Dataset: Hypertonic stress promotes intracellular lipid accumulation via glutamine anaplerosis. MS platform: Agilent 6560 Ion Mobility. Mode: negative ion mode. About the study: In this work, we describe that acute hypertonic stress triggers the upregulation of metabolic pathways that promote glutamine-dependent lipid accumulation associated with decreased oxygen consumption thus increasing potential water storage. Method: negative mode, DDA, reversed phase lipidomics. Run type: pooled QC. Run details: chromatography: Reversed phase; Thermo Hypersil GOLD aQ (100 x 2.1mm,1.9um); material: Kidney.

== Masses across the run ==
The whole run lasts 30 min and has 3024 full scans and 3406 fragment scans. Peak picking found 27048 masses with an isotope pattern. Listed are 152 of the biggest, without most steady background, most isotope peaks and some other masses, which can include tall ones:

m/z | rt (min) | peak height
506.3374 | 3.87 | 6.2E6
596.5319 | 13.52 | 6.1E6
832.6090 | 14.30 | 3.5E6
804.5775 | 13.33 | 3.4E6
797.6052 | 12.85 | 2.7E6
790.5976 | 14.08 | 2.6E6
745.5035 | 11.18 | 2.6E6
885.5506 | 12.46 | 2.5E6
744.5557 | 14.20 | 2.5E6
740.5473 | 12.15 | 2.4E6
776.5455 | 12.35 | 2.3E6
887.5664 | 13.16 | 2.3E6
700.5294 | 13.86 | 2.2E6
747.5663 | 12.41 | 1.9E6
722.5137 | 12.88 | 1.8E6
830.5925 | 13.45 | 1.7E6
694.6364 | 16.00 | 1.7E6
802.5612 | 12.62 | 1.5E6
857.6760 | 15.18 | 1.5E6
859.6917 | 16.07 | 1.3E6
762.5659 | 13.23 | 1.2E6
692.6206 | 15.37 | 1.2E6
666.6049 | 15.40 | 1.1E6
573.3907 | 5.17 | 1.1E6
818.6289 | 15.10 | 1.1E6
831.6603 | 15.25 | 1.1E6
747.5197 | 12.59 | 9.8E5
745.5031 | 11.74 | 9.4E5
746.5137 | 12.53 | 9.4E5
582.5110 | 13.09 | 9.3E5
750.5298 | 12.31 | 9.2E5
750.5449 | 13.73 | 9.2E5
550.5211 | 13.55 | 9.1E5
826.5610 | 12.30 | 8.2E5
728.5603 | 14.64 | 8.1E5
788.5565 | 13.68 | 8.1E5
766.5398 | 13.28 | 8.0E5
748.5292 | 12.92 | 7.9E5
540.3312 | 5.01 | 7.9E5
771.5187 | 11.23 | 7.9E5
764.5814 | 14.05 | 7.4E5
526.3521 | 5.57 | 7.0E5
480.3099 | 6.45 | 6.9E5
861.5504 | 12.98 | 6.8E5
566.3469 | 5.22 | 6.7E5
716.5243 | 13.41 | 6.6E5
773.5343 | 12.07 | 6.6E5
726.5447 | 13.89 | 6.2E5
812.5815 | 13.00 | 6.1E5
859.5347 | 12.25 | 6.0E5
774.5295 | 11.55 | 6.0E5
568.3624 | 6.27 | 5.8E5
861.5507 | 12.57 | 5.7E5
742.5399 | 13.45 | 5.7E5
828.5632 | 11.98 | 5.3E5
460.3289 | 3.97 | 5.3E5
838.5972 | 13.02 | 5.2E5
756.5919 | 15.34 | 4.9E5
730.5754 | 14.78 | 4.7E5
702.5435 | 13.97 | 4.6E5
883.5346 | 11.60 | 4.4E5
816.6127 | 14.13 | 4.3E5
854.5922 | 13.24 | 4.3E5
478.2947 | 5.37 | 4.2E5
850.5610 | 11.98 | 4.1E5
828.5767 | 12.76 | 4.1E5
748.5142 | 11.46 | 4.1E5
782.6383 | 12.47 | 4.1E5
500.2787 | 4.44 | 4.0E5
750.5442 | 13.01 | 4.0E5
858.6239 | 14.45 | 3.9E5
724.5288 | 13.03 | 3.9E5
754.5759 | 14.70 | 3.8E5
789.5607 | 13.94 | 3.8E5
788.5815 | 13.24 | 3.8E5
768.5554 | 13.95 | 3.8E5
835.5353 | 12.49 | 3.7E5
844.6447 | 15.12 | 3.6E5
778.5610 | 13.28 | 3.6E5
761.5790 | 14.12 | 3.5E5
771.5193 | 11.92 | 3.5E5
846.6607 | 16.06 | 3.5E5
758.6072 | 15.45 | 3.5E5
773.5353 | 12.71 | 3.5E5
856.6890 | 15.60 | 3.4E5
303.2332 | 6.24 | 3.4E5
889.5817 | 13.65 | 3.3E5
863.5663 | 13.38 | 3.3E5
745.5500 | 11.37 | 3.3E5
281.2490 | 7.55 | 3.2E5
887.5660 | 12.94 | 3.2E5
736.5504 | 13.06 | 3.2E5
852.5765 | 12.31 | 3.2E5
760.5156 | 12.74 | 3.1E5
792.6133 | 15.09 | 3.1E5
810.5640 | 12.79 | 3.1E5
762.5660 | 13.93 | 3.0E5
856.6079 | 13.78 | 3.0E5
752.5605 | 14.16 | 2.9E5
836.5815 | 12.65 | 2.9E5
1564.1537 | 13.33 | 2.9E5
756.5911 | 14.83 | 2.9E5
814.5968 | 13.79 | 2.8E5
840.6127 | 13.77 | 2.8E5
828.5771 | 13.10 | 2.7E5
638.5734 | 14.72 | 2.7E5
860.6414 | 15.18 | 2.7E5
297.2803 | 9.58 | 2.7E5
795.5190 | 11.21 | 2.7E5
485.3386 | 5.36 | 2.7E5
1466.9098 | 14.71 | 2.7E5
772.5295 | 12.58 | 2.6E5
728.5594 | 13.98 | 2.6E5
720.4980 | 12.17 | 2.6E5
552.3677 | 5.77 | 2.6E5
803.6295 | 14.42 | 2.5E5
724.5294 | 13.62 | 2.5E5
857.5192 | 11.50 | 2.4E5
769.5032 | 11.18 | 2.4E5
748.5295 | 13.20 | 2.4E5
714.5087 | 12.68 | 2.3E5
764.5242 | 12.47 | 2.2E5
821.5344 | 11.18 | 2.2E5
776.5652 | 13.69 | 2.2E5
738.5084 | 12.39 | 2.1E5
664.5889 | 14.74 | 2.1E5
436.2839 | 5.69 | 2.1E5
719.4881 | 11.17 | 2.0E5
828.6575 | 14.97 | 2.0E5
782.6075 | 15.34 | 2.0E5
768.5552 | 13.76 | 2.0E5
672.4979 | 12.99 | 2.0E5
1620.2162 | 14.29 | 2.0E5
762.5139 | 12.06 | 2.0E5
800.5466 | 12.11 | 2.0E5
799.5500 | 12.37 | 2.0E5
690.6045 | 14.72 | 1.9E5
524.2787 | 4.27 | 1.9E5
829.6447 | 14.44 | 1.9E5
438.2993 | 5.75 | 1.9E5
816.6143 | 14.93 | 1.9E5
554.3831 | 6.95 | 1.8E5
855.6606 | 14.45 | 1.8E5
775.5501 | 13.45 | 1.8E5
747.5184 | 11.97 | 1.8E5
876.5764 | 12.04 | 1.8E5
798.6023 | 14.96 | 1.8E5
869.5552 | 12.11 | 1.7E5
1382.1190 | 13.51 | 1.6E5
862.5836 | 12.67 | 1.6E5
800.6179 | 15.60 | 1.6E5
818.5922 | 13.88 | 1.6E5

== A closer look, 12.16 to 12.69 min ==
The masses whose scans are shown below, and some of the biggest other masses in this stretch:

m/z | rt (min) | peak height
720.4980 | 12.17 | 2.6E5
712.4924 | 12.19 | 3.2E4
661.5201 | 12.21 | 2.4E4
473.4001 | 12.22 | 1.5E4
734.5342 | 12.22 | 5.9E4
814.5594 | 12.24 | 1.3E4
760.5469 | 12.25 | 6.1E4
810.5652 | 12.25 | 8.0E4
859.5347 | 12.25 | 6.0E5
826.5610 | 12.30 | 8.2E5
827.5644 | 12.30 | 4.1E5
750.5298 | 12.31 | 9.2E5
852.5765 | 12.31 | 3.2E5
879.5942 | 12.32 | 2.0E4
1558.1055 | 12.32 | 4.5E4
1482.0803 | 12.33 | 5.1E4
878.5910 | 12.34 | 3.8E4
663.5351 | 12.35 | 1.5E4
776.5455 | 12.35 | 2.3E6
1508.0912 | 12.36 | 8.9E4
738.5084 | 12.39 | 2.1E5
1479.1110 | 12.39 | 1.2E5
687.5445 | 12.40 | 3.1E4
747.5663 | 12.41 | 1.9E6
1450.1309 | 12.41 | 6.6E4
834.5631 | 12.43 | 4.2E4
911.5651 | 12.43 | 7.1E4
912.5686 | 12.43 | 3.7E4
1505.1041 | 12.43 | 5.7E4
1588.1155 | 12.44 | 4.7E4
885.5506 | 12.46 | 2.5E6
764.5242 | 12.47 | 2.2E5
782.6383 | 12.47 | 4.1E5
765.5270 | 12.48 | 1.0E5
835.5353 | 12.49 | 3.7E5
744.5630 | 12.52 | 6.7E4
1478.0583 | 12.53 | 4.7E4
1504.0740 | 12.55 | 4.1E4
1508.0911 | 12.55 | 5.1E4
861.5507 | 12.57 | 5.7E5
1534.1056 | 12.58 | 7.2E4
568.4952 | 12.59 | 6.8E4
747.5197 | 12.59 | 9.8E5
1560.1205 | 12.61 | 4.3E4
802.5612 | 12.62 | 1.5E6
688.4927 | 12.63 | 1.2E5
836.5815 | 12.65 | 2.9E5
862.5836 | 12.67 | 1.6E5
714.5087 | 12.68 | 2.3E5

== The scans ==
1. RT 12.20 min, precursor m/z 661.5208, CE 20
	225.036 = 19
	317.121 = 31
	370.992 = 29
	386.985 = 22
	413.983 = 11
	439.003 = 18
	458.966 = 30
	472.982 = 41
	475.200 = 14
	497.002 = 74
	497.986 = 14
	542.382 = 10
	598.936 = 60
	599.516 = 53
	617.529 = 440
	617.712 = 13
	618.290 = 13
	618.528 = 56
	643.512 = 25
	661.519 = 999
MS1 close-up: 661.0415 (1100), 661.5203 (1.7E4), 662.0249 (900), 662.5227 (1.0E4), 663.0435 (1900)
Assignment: Ion formula probably C44H69O4-.
Annotated peaks: 599.516 = C43H67O- (CH2O3 lost) | 617.529 = C43H69O2- (CO2 lost) | 661.519 = precursor
Chance of each structure for C44H70O4 [M-H]-: CCCCCCCCCCCCCC=CC=CC=CC=C(C(=O)O)C(CCCCCC=CC=CC=CC=CC(=O)O)CCCCCCC 14% | O=C(O)CCCCCCCC=CCC=CCCCCCCc1cccc(CCCCCCC=CCC=CCCCCCCCC(=O)O)c1 3% | other 83%

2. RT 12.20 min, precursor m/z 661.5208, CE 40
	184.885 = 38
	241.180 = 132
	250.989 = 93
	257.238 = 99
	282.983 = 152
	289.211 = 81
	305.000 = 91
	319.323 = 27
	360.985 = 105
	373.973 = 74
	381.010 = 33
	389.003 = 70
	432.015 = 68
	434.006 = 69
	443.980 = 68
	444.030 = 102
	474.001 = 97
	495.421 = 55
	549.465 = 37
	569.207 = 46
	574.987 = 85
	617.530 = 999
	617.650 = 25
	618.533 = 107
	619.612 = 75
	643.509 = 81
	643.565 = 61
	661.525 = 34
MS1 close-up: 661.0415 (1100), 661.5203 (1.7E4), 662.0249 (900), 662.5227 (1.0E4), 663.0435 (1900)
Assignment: Ion formula probably C44H69O4-.
Annotated peaks: 241.180 = C14H25O3- | 495.421 = C34H55O2- | 617.530 = C43H69O2- (CO2 lost) | 643.509 = C44H67O3- (H2O lost) | 661.525 = precursor

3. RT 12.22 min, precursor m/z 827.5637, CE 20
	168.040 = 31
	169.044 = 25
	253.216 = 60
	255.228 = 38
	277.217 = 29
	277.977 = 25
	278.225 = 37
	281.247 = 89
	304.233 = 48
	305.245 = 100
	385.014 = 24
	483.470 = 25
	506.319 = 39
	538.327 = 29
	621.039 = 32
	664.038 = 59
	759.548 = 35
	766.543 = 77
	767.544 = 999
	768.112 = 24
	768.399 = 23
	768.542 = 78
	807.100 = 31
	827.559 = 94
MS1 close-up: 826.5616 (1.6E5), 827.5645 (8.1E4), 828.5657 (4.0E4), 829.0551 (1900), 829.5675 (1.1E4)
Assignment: A weak lead: PC 36:4, C44H80NO8P, [M+HCOO]-. The selected precursor is its M+1 isotope peak.

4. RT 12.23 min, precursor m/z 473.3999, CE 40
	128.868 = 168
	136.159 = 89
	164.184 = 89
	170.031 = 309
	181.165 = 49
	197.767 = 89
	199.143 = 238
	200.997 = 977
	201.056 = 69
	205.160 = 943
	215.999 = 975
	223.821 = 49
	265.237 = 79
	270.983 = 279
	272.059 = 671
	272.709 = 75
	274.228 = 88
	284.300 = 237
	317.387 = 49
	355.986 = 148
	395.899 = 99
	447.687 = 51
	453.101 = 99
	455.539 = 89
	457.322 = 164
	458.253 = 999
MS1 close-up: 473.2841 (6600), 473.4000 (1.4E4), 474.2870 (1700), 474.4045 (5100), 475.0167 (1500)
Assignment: Ion formula probably C31H53O3-. Much of the strong signal is not assigned to this ion.

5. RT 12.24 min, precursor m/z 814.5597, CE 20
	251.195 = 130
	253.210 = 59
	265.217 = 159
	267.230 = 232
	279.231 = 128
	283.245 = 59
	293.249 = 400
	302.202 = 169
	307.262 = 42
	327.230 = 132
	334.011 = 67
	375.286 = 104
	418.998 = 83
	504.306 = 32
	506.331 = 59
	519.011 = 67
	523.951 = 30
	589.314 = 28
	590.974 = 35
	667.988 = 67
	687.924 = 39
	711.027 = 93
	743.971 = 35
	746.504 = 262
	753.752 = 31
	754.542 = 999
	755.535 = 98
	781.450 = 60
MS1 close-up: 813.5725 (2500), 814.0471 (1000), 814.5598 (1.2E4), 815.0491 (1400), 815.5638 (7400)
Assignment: Fragments are those of a phosphatidylcholine. Mass fits PC 17:1_18:2, C43H80NO8P, as [M+HCOO]-.
Annotated peaks: 265.217 = C17H29O2- | 279.231 = C18H31O2- | 327.230 = C15H36O5P-

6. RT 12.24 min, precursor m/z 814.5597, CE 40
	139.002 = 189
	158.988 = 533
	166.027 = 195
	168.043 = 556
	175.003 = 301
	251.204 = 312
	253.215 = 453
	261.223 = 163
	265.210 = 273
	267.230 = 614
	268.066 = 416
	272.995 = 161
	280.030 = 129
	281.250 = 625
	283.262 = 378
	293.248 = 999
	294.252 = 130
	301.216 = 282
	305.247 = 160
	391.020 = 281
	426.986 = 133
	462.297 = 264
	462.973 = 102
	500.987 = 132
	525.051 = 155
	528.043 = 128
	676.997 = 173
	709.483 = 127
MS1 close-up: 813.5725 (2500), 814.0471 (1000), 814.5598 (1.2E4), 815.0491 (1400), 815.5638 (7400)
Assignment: Ion formula probably C44H81NO10P-.

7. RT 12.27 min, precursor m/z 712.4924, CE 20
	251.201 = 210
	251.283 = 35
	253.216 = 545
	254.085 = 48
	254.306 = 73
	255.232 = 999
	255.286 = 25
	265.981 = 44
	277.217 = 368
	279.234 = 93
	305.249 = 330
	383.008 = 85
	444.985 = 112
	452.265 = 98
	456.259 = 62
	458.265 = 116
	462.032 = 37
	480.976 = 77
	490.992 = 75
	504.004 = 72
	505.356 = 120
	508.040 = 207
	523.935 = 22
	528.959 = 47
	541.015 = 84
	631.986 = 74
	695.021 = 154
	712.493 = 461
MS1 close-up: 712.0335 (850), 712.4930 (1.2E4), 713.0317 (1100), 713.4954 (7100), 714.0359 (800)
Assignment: Likely formula C39H72NO8P ([M-H]-, ion C39H71NO8P-). Class: Glycerophospholipids.
Annotated peaks: 251.201 = C16H27O2- | 253.216 = C16H29O2- | 255.232 = C16H31O2- | 277.217 = C18H29O2- | 305.249 = C20H33O2- | 458.265 = C23H41NO6P- | 712.493 = precursor

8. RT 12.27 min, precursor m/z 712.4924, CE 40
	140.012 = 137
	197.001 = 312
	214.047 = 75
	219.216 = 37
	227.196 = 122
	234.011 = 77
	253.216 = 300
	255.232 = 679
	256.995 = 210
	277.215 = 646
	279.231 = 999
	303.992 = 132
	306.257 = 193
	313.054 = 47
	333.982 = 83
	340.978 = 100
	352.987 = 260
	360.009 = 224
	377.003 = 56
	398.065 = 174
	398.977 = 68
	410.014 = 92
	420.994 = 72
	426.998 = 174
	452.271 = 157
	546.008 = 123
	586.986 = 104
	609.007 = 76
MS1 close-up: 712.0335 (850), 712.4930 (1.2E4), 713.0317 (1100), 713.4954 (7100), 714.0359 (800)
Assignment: phosphatidylethanolamine; PE 34:3; C39H72NO8P; [M-H]-.
Annotated peaks: 140.012 = C2H7NO4P- | 197.001 = C8H6O4P- | 214.047 = C5H13NO6P- | 253.216 = C16H29O2- | 255.232 = C16H31O2- | 279.231 = C18H31O2-

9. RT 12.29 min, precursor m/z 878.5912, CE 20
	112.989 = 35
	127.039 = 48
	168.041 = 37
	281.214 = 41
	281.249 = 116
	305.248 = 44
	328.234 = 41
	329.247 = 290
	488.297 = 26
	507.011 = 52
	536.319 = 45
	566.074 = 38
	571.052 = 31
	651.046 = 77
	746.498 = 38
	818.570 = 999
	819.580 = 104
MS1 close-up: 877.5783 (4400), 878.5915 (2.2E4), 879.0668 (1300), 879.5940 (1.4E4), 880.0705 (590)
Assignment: [M+HCOO]- of PC 40:6, C48H84NO8P (rule-based lipid annotation).
Annotated peaks: 305.248 = C20H33O2- | 329.247 = C22H33O2- | 818.570 = C47H81NO8P- (C2H4O2 lost)

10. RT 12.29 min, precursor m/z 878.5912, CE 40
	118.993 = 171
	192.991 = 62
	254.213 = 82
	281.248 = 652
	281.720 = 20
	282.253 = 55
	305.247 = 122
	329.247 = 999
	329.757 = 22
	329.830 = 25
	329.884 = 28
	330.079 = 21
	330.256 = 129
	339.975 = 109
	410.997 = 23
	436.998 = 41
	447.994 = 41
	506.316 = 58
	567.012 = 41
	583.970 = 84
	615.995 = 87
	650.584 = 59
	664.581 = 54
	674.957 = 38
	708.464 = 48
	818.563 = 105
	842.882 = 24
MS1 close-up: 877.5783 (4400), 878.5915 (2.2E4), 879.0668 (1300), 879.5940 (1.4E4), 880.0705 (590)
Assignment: Lipid: PC 18:1_22:5 (C48H84NO8P, [M+HCOO]-).
Annotated peaks: 192.991 = C5H6O6P- | 281.248 = C18H33O2- | 305.247 = C20H33O2- | 329.247 = C22H33O2- | 664.581 = C48H74N-

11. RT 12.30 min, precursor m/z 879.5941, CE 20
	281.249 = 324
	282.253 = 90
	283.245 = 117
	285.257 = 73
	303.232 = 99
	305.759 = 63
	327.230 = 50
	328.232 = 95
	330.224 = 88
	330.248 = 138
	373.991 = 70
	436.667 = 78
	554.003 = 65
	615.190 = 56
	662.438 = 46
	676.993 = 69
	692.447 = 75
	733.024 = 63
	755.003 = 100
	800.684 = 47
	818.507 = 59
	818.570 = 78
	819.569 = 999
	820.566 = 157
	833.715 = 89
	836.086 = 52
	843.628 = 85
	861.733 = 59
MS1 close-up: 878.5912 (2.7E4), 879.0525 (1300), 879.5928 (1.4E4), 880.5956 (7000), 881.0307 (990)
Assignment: Ion formula probably C49H85NO10P-. The selected precursor is its M+1 isotope peak.

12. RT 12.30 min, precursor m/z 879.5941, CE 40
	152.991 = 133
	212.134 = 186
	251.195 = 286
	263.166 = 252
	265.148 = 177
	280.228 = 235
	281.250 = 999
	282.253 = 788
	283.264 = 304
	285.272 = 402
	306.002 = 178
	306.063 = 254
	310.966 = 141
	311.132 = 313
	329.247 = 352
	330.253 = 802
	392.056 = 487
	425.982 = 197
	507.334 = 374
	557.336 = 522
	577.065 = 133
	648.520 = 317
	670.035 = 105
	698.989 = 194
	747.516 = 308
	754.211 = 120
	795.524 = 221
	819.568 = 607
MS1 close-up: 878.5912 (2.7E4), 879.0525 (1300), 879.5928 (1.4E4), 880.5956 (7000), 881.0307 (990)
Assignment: Ion formula probably C49H85NO10P-. The selected precursor is its M+1 isotope peak.

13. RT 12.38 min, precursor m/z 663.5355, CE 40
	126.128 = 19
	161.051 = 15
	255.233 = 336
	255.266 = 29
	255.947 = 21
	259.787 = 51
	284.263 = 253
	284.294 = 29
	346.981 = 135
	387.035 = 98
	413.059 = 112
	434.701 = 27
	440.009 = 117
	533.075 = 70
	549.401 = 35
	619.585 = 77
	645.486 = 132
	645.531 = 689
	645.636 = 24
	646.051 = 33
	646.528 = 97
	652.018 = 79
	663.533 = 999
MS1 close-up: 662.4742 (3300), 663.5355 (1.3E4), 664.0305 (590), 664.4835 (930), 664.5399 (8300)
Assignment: Ion formula probably C44H71O4-.

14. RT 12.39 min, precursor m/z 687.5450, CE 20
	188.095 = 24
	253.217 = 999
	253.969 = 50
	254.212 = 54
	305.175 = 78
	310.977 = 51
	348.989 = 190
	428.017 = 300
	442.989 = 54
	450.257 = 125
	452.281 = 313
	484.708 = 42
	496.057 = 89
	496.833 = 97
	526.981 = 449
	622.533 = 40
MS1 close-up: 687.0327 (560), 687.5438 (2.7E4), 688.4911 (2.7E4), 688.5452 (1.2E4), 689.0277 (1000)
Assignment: Ion formula probably C38H76N2O6P-.

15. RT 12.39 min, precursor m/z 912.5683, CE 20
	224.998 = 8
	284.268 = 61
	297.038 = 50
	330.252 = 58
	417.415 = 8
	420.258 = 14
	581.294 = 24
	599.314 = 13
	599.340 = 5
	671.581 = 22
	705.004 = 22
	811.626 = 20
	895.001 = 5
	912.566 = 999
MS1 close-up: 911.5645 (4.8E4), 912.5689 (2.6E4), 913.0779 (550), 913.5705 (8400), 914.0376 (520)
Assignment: Ion formula C49H84O13P-; adduct and structure open. The selected precursor is its M+1 isotope peak.

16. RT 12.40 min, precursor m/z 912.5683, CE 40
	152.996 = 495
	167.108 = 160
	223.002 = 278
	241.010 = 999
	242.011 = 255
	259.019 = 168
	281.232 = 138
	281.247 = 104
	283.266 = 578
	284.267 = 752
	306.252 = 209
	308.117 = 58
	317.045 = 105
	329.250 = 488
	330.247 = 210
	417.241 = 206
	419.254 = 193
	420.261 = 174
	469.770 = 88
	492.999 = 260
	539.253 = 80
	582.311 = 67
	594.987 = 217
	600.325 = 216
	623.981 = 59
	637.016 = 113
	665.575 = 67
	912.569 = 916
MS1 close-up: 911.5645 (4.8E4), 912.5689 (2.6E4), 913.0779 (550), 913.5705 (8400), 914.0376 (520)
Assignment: Ion formula C49H84O13P-; adduct and structure open. The selected precursor is its M+1 isotope peak.

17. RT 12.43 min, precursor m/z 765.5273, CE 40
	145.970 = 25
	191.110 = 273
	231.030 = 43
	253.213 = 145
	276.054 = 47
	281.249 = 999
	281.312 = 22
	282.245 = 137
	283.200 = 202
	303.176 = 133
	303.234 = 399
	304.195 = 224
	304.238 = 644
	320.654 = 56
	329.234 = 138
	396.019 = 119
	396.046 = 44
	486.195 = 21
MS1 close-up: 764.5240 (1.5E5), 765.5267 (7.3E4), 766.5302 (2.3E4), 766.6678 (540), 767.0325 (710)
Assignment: Ion formula C43H75NO8P-; adduct and structure open. The selected precursor is its M+1 isotope peak.

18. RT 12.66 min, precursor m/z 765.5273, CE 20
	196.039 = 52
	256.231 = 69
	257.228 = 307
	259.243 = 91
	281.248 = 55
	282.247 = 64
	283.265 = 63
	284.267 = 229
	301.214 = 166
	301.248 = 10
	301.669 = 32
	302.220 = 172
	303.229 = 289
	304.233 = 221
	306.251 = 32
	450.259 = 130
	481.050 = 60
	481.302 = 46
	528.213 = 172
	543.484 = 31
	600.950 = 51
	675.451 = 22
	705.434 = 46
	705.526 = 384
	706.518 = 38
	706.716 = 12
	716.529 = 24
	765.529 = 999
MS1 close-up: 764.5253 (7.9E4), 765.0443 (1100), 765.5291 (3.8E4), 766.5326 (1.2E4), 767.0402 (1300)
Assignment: Ion formula C43H75NO8P-; adduct and structure open. The selected precursor is its M+1 isotope peak.

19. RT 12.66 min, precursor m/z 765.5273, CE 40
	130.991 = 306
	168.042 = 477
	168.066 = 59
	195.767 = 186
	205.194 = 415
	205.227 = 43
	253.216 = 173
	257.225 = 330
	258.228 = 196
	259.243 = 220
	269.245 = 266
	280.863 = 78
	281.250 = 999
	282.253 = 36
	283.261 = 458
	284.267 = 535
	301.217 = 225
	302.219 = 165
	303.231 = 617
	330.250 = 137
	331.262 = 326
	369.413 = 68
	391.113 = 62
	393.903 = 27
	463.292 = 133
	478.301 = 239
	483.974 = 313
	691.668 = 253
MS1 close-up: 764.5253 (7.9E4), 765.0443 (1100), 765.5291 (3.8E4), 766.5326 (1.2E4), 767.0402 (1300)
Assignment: Ion formula C43H75NO8P-; adduct and structure open. The selected precursor is its M+1 isotope peak.

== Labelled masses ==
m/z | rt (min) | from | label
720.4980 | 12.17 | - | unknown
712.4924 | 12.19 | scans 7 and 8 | PE 34:3, C39H72NO8P [M-H]-
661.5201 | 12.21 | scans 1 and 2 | tentatively C44H69O4-
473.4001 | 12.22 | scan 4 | tentatively C31H53O3- (the spectrum may be mixed)
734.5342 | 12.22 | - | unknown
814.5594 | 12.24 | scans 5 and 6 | PC 17:1_18:2, C43H80NO8P [M+HCOO]-
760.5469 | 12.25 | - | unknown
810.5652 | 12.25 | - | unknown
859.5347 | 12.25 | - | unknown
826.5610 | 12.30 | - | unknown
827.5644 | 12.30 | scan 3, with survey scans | probably an isotope peak of 826.5610
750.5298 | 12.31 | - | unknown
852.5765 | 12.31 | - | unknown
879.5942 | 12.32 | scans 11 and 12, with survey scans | probably an isotope peak of 878.5910
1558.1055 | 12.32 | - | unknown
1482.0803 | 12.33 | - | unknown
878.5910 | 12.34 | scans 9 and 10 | PC 40:6, C48H84NO8P [M+HCOO]-
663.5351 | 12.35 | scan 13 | tentatively C44H71O4-
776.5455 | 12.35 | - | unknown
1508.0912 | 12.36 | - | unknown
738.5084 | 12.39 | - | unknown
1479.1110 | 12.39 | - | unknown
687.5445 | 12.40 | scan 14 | tentatively C38H76N2O6P-
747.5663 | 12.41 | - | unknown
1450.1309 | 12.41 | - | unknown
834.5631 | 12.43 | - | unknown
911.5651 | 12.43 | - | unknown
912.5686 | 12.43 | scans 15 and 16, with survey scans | probably an isotope peak of 911.5651
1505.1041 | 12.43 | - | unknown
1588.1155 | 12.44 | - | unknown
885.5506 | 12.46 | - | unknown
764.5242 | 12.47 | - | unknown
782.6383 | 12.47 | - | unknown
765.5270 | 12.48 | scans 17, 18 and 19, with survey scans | probably an isotope peak of 764.5242
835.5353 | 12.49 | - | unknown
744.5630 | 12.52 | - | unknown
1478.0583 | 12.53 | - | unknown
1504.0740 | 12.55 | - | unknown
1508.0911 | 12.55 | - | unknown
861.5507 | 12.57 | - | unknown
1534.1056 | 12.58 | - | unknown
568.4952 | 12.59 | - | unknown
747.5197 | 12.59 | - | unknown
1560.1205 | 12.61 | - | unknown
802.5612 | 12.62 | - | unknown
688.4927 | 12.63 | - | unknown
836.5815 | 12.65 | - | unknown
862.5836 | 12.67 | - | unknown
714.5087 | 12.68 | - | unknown